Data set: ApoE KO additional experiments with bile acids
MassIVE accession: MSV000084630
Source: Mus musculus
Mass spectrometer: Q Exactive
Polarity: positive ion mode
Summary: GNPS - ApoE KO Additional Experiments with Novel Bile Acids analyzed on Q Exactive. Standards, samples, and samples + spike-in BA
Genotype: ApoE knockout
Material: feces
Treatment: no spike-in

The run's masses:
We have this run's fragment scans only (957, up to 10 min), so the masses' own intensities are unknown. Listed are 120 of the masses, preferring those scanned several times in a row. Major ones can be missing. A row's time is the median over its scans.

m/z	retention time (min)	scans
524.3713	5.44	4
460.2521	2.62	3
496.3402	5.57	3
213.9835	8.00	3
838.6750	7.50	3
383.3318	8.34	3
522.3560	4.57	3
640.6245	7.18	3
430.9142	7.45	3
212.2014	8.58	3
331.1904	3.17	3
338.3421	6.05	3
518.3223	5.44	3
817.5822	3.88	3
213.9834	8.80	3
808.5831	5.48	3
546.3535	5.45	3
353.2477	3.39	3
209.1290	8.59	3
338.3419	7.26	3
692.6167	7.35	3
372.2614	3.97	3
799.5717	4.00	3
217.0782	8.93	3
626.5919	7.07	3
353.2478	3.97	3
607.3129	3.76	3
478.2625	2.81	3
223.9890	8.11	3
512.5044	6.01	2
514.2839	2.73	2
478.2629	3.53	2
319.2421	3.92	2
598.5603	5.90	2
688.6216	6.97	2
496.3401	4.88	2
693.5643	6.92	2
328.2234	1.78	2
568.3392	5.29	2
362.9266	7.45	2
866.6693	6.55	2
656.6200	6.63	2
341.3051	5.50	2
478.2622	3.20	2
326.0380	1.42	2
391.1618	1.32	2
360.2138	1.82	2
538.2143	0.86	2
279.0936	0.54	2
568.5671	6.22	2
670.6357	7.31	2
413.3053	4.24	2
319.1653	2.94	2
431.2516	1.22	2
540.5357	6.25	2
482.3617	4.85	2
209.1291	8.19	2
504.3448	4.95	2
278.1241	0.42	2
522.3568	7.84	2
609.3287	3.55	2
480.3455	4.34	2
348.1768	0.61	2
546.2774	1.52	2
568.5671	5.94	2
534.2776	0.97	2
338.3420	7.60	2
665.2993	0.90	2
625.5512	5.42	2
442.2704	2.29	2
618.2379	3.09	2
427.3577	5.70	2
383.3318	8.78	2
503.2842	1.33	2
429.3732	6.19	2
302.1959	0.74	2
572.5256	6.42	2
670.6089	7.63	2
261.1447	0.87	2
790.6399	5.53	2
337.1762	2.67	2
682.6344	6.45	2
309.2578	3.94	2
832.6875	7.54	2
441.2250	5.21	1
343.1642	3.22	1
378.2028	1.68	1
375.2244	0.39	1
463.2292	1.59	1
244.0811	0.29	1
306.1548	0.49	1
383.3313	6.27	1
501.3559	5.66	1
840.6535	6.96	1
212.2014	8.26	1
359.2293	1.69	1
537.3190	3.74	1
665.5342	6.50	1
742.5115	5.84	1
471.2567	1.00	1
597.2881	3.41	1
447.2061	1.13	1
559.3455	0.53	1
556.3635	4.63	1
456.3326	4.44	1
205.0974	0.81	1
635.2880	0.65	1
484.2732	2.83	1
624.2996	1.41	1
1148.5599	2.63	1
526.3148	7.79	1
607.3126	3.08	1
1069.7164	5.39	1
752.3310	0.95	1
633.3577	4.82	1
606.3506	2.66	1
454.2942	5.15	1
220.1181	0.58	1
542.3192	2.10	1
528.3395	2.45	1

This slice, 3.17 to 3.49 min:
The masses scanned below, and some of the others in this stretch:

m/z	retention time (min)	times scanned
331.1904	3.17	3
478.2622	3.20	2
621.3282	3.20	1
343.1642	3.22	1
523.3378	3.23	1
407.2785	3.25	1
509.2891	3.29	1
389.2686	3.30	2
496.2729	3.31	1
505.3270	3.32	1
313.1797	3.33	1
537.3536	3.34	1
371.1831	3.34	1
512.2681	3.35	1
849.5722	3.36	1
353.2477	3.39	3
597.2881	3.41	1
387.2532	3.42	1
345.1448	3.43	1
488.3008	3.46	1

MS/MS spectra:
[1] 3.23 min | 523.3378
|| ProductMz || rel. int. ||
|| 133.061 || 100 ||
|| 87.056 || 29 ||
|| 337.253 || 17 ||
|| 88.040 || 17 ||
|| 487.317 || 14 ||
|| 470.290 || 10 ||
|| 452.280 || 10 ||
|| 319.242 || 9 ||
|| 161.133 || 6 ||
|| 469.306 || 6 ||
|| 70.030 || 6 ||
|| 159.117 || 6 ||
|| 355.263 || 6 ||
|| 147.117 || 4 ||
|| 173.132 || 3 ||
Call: Likely formula C28H46N2O7 ([M+H]+, ion C28H47N2O7+).

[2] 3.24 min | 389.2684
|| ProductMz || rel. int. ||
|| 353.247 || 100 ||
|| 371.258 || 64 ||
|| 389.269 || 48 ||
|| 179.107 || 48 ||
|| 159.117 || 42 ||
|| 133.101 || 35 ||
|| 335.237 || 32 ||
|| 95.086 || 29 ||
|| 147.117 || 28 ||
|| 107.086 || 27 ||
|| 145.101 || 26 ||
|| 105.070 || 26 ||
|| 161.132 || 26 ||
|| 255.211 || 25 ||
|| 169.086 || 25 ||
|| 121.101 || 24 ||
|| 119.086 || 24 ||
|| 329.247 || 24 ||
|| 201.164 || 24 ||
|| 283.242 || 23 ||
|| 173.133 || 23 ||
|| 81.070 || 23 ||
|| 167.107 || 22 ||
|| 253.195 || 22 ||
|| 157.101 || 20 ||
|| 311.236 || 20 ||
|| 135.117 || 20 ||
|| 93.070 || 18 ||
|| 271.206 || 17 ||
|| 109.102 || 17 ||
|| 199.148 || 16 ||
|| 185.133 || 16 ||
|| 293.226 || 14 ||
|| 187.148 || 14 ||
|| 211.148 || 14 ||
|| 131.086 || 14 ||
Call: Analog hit: a known compound | CC(C(O)CC(=O)O)C1CCC2C3C(O)CC4CC(O)CCC4(C)C3CCC12C | [M+H-H2O]+ | delta -2.0157 | -H2. Ion formula C24H37O4+. The scaffold is a hypothesis.

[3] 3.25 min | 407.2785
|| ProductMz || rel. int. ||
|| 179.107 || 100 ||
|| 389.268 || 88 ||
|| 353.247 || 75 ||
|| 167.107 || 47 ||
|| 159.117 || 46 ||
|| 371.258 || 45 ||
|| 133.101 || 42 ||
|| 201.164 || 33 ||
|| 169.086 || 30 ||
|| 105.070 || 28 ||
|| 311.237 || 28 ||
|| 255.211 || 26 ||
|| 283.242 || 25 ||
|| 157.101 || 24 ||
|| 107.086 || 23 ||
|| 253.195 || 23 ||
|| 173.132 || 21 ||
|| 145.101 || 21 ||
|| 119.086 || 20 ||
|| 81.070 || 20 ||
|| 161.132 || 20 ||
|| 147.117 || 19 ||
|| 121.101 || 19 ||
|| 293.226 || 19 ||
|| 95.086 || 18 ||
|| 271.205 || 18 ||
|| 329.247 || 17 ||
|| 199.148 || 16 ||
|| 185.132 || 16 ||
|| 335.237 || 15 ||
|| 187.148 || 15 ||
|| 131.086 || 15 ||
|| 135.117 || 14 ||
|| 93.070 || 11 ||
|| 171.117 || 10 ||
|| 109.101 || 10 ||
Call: Likely formula C24H38O5 ([M+H]+, ion C24H39O5+). Class: Steroids and steroid derivatives.

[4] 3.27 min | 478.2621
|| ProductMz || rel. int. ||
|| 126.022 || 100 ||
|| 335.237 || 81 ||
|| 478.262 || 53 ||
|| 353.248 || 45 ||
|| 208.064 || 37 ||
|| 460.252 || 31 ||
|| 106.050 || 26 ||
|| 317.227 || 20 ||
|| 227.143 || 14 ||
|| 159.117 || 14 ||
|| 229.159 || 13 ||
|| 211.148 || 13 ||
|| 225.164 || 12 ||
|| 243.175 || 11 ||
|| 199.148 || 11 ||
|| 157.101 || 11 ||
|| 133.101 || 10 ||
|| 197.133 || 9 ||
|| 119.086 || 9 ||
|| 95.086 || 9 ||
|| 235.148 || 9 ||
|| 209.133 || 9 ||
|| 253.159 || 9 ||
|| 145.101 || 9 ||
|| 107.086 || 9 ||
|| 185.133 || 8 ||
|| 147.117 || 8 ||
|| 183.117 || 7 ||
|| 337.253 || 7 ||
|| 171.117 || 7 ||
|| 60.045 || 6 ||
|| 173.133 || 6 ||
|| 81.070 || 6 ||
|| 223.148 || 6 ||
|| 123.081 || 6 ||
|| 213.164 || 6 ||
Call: Ion formula C26H40NO5S+; adduct and structure open. Class: Steroids and steroid derivatives.

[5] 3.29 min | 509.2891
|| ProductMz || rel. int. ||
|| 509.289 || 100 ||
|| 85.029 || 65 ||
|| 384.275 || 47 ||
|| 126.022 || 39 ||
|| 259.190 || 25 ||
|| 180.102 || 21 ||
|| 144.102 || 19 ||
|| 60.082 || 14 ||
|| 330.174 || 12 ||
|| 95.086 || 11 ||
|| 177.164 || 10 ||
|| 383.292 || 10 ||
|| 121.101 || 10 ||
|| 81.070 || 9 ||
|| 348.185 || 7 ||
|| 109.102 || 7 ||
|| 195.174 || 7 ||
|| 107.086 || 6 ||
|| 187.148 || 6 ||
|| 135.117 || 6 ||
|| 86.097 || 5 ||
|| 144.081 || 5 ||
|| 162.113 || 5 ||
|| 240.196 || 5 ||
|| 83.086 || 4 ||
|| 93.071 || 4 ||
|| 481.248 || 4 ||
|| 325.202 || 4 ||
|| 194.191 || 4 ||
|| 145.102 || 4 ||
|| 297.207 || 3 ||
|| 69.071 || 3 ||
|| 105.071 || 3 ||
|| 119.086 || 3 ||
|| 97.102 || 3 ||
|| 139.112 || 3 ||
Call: Likely formula C23H44N2O8S ([M+H]+, ion C23H45N2O8S+). Class: Fatty Acyls.
Candidates for C23H44N2O8S [M+H]+, with the chance of each: C[N+](C)(C)CC(CC(=O)[O-])OC(=O)CCCCCCCCCCCCC(=O)NCCS(=O)(=O)O (in silico): 0.22 | not listed: 0.78

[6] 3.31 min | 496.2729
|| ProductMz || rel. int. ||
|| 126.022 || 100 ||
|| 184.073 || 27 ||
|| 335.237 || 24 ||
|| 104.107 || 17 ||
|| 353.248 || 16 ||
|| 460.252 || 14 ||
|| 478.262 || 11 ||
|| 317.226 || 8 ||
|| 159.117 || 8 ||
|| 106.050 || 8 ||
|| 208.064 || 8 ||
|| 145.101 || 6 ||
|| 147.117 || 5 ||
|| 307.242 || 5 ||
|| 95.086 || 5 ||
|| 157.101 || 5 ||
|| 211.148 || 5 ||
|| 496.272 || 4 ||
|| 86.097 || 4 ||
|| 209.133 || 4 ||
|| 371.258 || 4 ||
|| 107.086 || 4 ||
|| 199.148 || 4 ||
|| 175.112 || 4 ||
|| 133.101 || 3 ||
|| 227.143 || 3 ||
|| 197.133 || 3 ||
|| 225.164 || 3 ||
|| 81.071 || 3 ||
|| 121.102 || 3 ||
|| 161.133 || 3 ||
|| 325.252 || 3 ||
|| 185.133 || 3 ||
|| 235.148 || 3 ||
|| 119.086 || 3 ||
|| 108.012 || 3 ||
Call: Best ion formula, uncertain: C26H42NO6S+. Class: Steroids and steroid derivatives.

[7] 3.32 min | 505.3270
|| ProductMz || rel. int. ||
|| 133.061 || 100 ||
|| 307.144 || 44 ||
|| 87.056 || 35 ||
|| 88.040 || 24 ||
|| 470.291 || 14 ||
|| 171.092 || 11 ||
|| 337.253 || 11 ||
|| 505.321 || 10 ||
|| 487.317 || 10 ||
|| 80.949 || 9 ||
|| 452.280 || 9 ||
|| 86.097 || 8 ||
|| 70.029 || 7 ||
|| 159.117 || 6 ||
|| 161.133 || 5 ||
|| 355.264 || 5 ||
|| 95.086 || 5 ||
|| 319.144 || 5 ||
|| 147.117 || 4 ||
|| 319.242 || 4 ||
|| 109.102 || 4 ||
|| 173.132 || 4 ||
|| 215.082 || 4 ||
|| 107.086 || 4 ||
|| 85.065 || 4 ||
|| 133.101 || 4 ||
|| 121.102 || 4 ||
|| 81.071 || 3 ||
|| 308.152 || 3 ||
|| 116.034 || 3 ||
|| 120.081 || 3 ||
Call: Likely formula C28H44N2O6 ([M+H]+, ion C28H45N2O6+).
Candidates for C28H44N2O6 [M+H]+, with the chance of each: 7-oxoargininolithocholic acid, CC(CCC(=O)NC(CC(N)=O)C(=O)O)C1CCC2C3C(=O)CC4CC(O)CCC4(C)C3CCC12C: 0.28 | CC(CCC(=O)NC(CC(N)=O)C(=O)O)C1CCC2C3CC(=O)C4CC(O)CCC4(C)C3CCC12C (in silico): 0.10 | not listed: 0.62

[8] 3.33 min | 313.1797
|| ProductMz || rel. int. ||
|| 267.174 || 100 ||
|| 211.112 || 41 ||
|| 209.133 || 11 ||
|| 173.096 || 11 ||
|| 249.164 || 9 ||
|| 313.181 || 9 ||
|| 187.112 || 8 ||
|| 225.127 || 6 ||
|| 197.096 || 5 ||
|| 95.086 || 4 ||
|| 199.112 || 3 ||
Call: Ion formula C20H25O3+; adduct and structure open.

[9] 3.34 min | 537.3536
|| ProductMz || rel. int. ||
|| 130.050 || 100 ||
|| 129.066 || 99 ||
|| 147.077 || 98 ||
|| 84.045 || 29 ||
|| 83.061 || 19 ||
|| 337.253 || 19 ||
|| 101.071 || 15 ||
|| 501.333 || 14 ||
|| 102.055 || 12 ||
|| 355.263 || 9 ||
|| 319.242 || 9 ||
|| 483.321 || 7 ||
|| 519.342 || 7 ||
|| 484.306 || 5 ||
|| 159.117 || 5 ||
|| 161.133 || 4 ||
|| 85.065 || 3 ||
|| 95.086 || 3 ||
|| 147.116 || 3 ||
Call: Neutral formula C29H48N2O7 ([M+H]+); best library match Gln-CA, SMILES CC(CCC(=O)NC(CCC(N)=O)C(=O)O)C1CCC2C3C(O)CC4CC(O)CCC4(C)C3CC(O)C12C. Could also be Gln-aMCA (CC(CCC(=O)NC(CCC(N)=O)C(=O)O)C1CCC2C3C(O)C(O)C4CC(O)CCC4(C)C3CCC12C).

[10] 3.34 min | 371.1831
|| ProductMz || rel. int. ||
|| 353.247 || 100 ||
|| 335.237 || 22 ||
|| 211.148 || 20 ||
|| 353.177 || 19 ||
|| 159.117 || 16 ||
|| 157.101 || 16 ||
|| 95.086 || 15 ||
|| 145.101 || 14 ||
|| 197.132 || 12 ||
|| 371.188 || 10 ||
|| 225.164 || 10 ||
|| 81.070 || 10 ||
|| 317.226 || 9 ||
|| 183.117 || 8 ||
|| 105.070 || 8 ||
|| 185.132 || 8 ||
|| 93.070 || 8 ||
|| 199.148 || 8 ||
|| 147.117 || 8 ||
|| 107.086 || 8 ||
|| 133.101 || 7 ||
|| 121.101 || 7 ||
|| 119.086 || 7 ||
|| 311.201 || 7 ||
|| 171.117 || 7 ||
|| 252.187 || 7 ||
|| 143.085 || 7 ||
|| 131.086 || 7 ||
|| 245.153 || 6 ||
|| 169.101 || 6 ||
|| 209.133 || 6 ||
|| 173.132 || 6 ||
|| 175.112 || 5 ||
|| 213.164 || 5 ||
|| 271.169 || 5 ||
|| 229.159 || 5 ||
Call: Likely formula C20H28O5 ([M+Na]+, ion C20H28NaO5+).

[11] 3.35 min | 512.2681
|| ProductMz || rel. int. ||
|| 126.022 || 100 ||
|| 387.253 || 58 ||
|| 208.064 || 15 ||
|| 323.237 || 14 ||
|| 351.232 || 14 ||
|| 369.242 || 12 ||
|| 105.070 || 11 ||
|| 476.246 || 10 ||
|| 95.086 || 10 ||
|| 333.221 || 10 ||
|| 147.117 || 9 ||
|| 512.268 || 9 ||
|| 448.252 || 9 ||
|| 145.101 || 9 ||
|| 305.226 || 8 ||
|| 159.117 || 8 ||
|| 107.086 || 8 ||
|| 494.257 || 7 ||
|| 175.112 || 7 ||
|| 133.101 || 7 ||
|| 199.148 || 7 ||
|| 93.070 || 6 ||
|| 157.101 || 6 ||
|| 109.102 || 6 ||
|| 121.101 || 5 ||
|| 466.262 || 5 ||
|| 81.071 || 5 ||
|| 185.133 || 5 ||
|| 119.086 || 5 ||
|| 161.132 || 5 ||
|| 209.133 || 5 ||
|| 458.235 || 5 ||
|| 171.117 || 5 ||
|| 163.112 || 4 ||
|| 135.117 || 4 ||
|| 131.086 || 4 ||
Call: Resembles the [M+H-2H2O]+ spectrum of taurohyocholic acid (CC(CCC(=O)NCCS(=O)(=O)O)C1CCC2C3C(O)C(O)C4CC(O)CCC4(C)C3CCC12C, m/z 480.2778); the precursor differs by +O2. Ion formula C26H42NO7S+. Likely change: two more oxygens. Treat the relationship as a lead only.

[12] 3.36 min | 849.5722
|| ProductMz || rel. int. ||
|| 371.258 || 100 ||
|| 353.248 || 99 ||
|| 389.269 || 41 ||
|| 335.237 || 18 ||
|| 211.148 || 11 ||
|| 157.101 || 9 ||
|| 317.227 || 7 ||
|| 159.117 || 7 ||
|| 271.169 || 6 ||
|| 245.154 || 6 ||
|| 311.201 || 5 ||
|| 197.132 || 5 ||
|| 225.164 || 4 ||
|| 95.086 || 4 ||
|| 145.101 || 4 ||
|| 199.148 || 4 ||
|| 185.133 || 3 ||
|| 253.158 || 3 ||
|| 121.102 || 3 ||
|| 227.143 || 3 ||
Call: Ion formula C48H81O12+; adduct and structure open. Class: Steroids and steroid derivatives.

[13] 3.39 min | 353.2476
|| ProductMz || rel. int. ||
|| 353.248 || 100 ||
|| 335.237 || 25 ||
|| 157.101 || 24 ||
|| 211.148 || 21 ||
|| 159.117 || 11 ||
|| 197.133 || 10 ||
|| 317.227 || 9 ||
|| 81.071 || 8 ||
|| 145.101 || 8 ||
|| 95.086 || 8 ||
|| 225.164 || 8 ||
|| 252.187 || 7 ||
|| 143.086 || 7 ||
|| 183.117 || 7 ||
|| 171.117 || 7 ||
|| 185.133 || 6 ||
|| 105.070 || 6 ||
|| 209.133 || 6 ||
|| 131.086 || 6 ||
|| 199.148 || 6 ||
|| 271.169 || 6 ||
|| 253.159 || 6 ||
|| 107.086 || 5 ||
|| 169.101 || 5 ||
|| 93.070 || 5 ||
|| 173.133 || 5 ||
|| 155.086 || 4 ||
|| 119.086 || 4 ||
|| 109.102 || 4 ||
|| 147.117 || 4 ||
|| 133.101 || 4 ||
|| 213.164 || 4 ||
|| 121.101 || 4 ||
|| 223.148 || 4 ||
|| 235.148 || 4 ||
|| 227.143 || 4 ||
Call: Ion formula C24H33O2+; adduct and structure open. Class: Steroids and steroid derivatives. May be an in-source fragment.

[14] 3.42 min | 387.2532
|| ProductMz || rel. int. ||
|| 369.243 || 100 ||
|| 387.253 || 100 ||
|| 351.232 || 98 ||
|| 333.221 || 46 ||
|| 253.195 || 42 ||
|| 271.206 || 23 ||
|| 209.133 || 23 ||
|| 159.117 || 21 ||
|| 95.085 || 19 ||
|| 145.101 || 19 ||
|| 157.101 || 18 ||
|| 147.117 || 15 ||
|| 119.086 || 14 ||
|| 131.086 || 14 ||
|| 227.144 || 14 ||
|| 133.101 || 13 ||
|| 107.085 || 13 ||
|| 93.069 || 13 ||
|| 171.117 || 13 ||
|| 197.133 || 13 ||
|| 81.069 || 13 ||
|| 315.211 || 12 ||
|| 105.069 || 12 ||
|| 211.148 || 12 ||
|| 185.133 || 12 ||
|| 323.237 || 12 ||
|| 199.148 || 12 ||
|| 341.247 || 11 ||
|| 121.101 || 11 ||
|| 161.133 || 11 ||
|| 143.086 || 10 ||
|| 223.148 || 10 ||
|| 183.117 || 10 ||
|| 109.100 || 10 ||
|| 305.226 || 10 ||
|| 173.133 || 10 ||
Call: Ion formula C24H35O4+; adduct and structure open. Class: Steroids and steroid derivatives.
Candidates, with the chance of each: 12alpha-hydroxy-3-oxochola-4,6-dien-24-oate, CC(CCC(=O)O)C1CCC2C3C=CC4=CC(=O)CCC4(C)C3CC(O)C12C as [M+H]+: 0.20 | 3alpha,12alpha-Dihydroxy-6-oxo-5beta-chol-7-en-24-oic Acid, CC(CCC(=O)O)C1CCC2C3=CC(=O)C4CC(O)CCC4(C)C3CC(O)C21C as [M+H-H2O]+: 0.06 | not listed: 0.74

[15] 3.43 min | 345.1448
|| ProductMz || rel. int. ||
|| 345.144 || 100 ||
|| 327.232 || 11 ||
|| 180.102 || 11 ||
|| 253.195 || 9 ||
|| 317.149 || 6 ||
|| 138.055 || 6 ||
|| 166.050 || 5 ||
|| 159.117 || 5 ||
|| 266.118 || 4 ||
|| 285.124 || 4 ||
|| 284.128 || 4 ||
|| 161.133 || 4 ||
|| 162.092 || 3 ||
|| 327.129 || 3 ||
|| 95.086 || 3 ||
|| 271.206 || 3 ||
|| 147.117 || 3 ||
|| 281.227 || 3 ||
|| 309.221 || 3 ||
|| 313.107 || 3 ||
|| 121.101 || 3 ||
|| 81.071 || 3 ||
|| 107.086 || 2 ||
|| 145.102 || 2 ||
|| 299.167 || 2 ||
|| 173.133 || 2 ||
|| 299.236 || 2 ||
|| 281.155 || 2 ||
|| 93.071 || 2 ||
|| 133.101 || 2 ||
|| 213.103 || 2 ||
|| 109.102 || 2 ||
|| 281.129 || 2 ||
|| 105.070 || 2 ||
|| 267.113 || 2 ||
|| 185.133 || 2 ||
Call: Neutral losses: CO to 317.149, C2H4O2 to 285.124, CH2O2 + H2O to 281.129, C5H8O4 to 213.103. By mass alone: 161.133 C12H17+, 159.117 C12H15+, 147.117 C11H15+, 138.055 C7H8NO2+, 95.086 C7H11+. No formula scored well. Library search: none.

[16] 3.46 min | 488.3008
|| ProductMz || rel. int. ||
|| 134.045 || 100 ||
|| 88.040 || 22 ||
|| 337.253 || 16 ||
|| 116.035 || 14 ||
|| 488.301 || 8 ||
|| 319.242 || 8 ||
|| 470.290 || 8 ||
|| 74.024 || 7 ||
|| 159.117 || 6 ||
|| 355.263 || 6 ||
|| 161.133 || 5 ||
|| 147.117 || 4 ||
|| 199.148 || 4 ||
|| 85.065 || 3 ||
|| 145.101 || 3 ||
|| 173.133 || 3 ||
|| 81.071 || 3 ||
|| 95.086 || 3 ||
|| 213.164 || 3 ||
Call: Likely formula C28H45NO8 ([M+H-2H2O]+, ion C28H42NO6+). Class: Steroids and steroid derivatives.
Candidates, with the chance of each: Asp-bMCA, CC(CCC(=O)NC(CC(=O)O)C(=O)O)C1CCC2C3C(O)C(O)C4CC(O)CCC4(C)C3CCC12C as [M+H-2H2O]+ (in silico): 0.19 | 7-oxoasparaginolithocholic acid, CC(CCC(=O)NC(CC(=O)O)C(=O)O)C1CCC2C3C(=O)CC4CC(O)CCC4(C)C3CCC12C as [M+H-H2O]+: 0.07 | not listed: 0.74

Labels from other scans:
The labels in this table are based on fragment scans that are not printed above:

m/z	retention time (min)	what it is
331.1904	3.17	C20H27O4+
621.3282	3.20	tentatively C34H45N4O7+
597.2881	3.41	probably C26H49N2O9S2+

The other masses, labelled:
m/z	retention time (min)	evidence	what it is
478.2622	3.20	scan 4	C26H40NO5S+
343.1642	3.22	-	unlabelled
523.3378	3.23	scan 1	probably C28H46N2O7 [M+H]+
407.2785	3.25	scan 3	probably C24H38O5 [M+H]+
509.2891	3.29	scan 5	probably C23H44N2O8S [M+H]+
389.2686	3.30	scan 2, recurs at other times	C24H37O4+ (perhaps background, or a peak's tail)
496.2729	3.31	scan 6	tentatively C26H42NO6S+
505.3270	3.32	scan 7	probably C28H44N2O6 [M+H]+
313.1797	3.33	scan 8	C20H25O3+
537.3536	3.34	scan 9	putatively Gln-CA or an isomer, C29H48N2O7 [M+H]+
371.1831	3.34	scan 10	probably C20H28O5 [M+Na]+
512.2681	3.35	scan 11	C26H42NO7S+
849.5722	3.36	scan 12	C48H81O12+
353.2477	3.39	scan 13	C24H33O2+
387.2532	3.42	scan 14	C24H35O4+
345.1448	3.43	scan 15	unlabelled
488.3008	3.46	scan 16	probably C28H45NO8 [M+H-2H2O]+